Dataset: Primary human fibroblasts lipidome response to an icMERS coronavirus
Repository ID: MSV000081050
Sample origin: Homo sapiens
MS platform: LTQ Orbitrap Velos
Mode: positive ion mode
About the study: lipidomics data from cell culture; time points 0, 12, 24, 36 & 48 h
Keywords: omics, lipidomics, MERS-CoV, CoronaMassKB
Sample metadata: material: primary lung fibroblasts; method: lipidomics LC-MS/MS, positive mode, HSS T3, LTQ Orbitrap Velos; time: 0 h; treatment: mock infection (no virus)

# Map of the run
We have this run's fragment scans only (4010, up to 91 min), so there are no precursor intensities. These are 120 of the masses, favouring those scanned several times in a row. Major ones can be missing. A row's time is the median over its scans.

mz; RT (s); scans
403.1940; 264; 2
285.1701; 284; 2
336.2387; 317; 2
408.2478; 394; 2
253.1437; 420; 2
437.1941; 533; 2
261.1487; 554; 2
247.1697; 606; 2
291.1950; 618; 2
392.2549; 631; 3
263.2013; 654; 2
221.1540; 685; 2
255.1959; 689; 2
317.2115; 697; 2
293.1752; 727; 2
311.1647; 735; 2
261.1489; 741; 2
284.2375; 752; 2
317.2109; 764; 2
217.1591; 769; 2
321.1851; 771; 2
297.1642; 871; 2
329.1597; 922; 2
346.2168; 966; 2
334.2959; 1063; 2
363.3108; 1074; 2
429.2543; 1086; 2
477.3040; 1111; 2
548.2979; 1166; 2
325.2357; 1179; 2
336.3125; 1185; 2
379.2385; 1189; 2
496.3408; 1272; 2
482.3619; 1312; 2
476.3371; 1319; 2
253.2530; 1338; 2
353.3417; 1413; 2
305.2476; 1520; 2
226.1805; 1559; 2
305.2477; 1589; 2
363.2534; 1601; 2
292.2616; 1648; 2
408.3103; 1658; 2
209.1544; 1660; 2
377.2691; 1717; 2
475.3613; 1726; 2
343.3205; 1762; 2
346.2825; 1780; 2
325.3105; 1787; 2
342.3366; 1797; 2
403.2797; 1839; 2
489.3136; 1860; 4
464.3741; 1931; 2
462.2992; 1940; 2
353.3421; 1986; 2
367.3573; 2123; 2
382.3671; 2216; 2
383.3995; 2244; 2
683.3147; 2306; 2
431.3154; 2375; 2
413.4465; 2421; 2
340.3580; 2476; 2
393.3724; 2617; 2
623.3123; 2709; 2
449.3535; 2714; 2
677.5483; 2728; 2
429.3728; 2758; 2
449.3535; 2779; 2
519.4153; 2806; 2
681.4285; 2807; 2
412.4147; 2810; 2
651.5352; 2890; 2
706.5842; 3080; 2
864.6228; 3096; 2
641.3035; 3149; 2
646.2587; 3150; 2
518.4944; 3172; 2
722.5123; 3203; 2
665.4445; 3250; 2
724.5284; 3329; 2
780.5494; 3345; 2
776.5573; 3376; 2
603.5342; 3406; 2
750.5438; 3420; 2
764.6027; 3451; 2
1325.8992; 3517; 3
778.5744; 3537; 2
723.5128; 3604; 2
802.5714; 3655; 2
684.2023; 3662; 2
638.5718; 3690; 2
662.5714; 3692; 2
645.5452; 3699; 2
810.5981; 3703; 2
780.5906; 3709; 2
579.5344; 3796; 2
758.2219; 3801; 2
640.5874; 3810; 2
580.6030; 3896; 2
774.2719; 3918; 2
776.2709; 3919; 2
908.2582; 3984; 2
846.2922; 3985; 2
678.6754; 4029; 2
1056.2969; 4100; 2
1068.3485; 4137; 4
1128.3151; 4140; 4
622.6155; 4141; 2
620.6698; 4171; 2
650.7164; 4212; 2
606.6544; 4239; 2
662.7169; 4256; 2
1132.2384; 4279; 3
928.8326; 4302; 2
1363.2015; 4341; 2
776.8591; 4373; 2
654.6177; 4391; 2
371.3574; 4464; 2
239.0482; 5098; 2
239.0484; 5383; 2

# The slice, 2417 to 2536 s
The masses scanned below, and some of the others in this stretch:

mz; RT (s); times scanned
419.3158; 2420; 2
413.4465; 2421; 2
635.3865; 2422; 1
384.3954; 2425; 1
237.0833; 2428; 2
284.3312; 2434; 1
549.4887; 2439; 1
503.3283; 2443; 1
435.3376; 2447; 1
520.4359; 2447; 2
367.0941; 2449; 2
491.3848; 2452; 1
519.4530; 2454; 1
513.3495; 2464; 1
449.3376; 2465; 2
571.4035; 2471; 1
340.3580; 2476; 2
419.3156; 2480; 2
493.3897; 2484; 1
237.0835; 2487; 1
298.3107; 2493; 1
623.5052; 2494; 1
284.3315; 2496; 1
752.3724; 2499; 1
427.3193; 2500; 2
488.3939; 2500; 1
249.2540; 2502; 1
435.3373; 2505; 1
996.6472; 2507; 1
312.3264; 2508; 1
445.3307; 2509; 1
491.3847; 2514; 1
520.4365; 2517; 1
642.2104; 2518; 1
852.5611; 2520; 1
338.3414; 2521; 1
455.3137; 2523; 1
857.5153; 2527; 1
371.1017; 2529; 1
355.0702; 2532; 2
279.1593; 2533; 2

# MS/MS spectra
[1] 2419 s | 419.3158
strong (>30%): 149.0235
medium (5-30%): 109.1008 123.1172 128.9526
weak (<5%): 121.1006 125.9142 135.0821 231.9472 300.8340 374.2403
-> The ion is C26H43O4+. (p = 0.98). Likely class: Benzene and substituted derivatives. This scan alone may not settle the call.
Structure candidates for C26H42O4 [M+H]+, most likely first:
  Diisononyl phthalate, CC(C)CCCCCCOC(=O)c1ccccc1C(=O)OCCCCCCC(C)C: 0.29
  Octyl decyl phthalate, CCCCCCCCCCOC(=O)c1ccccc1C(=O)OCCCCCCCC: 0.04
  2-O-(5-methylhexyl) 1-O-undecyl benzene-1,2-dicarboxylate, CCCCCCCCCCCOC(=O)c1ccccc1C(=O)OCCCCC(C)C: 0.03
  1-O-dodecyl 2-O-(4-methylpentyl) benzene-1,2-dicarboxylate, CCCCCCCCCCCCOC(=O)c1ccccc1C(=O)OCCCC(C)C: 0.03
  2-O-butan-2-yl 1-O-tetradecyl benzene-1,2-dicarboxylate, CCCCCCCCCCCCCCOC(=O)c1ccccc1C(=O)OC(C)CC: 0.03
  none of these: 0.58

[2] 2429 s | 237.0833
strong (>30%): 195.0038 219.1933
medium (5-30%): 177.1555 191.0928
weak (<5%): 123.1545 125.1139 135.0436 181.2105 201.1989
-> Reads as inorganic or metal-containing ion. This scan alone may not settle the call. (p = 0.91)

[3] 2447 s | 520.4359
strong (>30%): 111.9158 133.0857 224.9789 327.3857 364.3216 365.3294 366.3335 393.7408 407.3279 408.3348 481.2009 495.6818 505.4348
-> Ion formula probably C32H58NO4+. This scan alone may not settle the call.

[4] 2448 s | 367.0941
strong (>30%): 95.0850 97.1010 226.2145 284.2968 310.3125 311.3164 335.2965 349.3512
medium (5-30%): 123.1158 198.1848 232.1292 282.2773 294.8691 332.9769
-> Fragments with one fitting formula: 97.1010 C7H13+, 95.0850 C7H11+.

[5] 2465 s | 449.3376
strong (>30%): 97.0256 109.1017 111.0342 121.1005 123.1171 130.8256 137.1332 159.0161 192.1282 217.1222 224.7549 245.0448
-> Fragment formulas: 217.1222 C14H17O2+, 137.1332 C10H17+, 123.1171 C9H15+, 121.1005 C9H13+, 109.1017 C8H13+. Ion formula probably C26H45N2O4+. (p = 0.72)

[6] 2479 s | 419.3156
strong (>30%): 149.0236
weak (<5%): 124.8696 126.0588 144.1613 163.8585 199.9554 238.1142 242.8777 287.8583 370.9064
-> Ion C26H43O4+, likely [M+H]+ of C26H42O4; structure open. (p = 0.74). Likely class: Benzene and substituted derivatives.
Structure candidates for C26H42O4 [M+H]+, most likely first:
  Diisononyl phthalate, CC(C)CCCCCCOC(=O)c1ccccc1C(=O)OCCCCCCC(C)C: 0.21
  Octyl decyl phthalate, CCCCCCCCCCOC(=O)c1ccccc1C(=O)OCCCCCCCC: 0.05
  2-O-(5-methylhexyl) 1-O-undecyl benzene-1,2-dicarboxylate, CCCCCCCCCCCOC(=O)c1ccccc1C(=O)OCCCCC(C)C: 0.04
  1-O-dodecyl 2-O-(4-methylpentyl) benzene-1,2-dicarboxylate, CCCCCCCCCCCCOC(=O)c1ccccc1C(=O)OCCCC(C)C: 0.03
  Dinonyl phthalate, CCCCCCCCCOC(=O)c1ccccc1C(=O)OCCCCCCCCC: 0.03
  none of these: 0.64

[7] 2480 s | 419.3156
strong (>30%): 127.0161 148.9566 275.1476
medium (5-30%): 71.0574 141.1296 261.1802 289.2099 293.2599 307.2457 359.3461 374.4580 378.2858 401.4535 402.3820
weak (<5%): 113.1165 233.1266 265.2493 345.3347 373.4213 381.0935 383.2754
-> The ion is C26H43O4+. This scan alone may not settle the call. Much of the strong signal is not assigned to this ion.

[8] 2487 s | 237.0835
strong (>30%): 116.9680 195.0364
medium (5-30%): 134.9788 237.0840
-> Reads as inorganic or metal-containing ion. (p = 0.93)

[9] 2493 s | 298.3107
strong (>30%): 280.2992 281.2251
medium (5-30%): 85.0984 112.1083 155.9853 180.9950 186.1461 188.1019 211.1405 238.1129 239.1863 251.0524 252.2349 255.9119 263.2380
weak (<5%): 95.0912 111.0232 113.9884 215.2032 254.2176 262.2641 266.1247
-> Precursor loses H2O to 280.2992. Ion C19H40NO+, likely [M+H]+ of C19H39NO; structure open. Much of the strong signal is not assigned to this ion.

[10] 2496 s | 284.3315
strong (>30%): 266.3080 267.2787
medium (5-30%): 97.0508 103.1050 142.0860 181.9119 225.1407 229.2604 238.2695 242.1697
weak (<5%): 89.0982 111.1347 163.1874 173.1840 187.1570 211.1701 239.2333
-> Ion formula probably C19H42N+. Much of the strong signal is not assigned to this ion.

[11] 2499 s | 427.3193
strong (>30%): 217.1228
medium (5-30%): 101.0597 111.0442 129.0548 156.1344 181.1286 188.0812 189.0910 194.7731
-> Fragments with one fitting formula: 129.0548 C6H9O3+, 111.0442 C6H7O2+. Ranked ion formulas (unconfirmed): C28H43O3+ 0.36; C26H44NaO3+ 0.15.

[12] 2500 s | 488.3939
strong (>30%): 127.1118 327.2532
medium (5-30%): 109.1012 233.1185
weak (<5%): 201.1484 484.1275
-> Assigned ions: 327.2532 C19H35O4+, 127.1118 C8H15O+. Ion formula probably C27H54NO6+.

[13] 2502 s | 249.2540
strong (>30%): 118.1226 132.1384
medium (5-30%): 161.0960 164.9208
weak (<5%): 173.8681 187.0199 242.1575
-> Fragments with one fitting formula: 132.1384 C7H18NO+, 118.1226 C6H16NO+.

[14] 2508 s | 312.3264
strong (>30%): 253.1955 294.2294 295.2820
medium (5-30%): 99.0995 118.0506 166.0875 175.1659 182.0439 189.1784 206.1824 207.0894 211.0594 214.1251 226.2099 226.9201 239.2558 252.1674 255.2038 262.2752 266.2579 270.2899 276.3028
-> Ion formula probably C20H42NO+. This scan alone may not settle the call. Much of the strong signal is not assigned to this ion.

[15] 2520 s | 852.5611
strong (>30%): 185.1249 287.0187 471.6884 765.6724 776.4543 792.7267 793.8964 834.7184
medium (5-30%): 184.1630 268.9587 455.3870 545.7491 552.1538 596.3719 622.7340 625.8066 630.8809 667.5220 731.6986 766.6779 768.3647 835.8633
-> Ion formula probably C43H83NO13P+. Another ion of the same compound would help confirm this. Much of the strong signal is not assigned to this ion.

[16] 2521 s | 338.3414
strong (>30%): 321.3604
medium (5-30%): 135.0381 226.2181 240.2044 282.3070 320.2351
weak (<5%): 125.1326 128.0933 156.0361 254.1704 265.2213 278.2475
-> The ion is C22H44NO+. This scan alone may not settle the call. Much of the strong signal is not assigned to this ion.

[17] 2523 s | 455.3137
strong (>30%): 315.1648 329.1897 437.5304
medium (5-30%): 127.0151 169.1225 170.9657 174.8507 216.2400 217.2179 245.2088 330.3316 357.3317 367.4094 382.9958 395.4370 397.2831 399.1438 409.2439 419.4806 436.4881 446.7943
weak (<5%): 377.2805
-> Ion formula probably C27H44NaO4+. This scan alone may not settle the call.

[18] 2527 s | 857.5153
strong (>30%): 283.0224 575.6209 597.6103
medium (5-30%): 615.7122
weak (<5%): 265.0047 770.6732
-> The ion is C43H79NaO13P+. This scan alone may not settle the call. Much of the strong signal is not assigned to this ion.

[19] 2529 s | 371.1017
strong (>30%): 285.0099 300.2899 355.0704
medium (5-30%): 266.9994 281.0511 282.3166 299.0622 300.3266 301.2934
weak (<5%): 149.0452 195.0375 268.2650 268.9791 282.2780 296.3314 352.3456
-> Reads as siloxane background ion. (p = 0.95)

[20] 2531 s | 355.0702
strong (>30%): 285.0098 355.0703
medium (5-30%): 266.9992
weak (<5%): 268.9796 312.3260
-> Reads as siloxane background ion. (p = 0.95)

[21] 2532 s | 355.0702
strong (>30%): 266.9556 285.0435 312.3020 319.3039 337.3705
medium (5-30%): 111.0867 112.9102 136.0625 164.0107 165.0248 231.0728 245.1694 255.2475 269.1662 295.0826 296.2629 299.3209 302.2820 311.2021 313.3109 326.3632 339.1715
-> Reads as siloxane background ion. This scan alone may not settle the call. (p = 0.93)

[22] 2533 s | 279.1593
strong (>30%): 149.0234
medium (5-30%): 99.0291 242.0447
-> Ion C16H23O4+, likely [M+H]+ of C16H22O4; structure open. (p = 0.78) Likely class: Benzene and substituted derivatives.

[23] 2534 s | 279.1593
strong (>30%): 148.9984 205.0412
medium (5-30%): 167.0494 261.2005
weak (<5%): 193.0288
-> The ion is C16H23O4+. This scan alone may not settle the call. Much of the strong signal is not assigned to this ion.

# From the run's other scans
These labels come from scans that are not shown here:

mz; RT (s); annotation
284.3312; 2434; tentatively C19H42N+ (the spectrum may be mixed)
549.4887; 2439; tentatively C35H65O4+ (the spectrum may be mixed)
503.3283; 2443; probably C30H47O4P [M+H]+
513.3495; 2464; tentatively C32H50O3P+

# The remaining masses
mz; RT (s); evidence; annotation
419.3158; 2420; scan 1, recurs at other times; probably C26H43O4+ (perhaps background, or a peak's tail)
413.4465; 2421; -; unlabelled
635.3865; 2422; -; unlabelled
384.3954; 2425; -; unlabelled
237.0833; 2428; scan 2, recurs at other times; probably an inorganic or metal-containing ion (perhaps background, or a peak's tail)
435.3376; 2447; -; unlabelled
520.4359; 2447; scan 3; tentatively C32H58NO4+
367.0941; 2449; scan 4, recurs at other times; unlabelled (perhaps background, or a peak's tail)
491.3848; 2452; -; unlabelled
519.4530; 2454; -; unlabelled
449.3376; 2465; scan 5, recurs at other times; tentatively C26H45N2O4+ (perhaps background, or a peak's tail)
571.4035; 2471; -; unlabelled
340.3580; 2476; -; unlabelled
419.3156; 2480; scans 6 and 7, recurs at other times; probably C26H42O4 [M+H]+ (perhaps background, or a peak's tail)
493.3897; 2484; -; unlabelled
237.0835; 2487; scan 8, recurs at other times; probably an inorganic or metal-containing ion (perhaps background, or a peak's tail)
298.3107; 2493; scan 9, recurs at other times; probably C19H39NO [M+H]+ (the spectrum may be mixed) (perhaps background, or a peak's tail)
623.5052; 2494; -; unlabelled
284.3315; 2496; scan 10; tentatively C19H42N+ (the spectrum may be mixed)
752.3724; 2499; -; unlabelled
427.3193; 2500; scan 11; unlabelled
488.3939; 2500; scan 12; tentatively C27H54NO6+
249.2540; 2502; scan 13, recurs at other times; unlabelled (perhaps background, or a peak's tail)
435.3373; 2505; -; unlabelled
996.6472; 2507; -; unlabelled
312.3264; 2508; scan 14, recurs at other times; tentatively C20H42NO+ (the spectrum may be mixed) (perhaps background, or a peak's tail)
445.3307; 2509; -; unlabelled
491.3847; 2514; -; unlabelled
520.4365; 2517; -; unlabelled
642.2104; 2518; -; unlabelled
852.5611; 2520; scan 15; tentatively C43H83NO13P+ (the spectrum may be mixed)
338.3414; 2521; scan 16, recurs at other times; probably C22H44NO+ (the spectrum may be mixed) (perhaps background, or a peak's tail)
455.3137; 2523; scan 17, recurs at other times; tentatively C27H44NaO4+ (perhaps background, or a peak's tail)
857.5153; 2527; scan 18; probably C43H79NaO13P+ (the spectrum may be mixed)
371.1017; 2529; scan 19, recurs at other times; probably a siloxane background ion (perhaps background, or a peak's tail)
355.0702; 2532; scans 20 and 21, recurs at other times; probably a siloxane background ion (perhaps background, or a peak's tail)
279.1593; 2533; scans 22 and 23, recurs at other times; probably C16H22O4 [M+H]+ (perhaps background, or a peak's tail)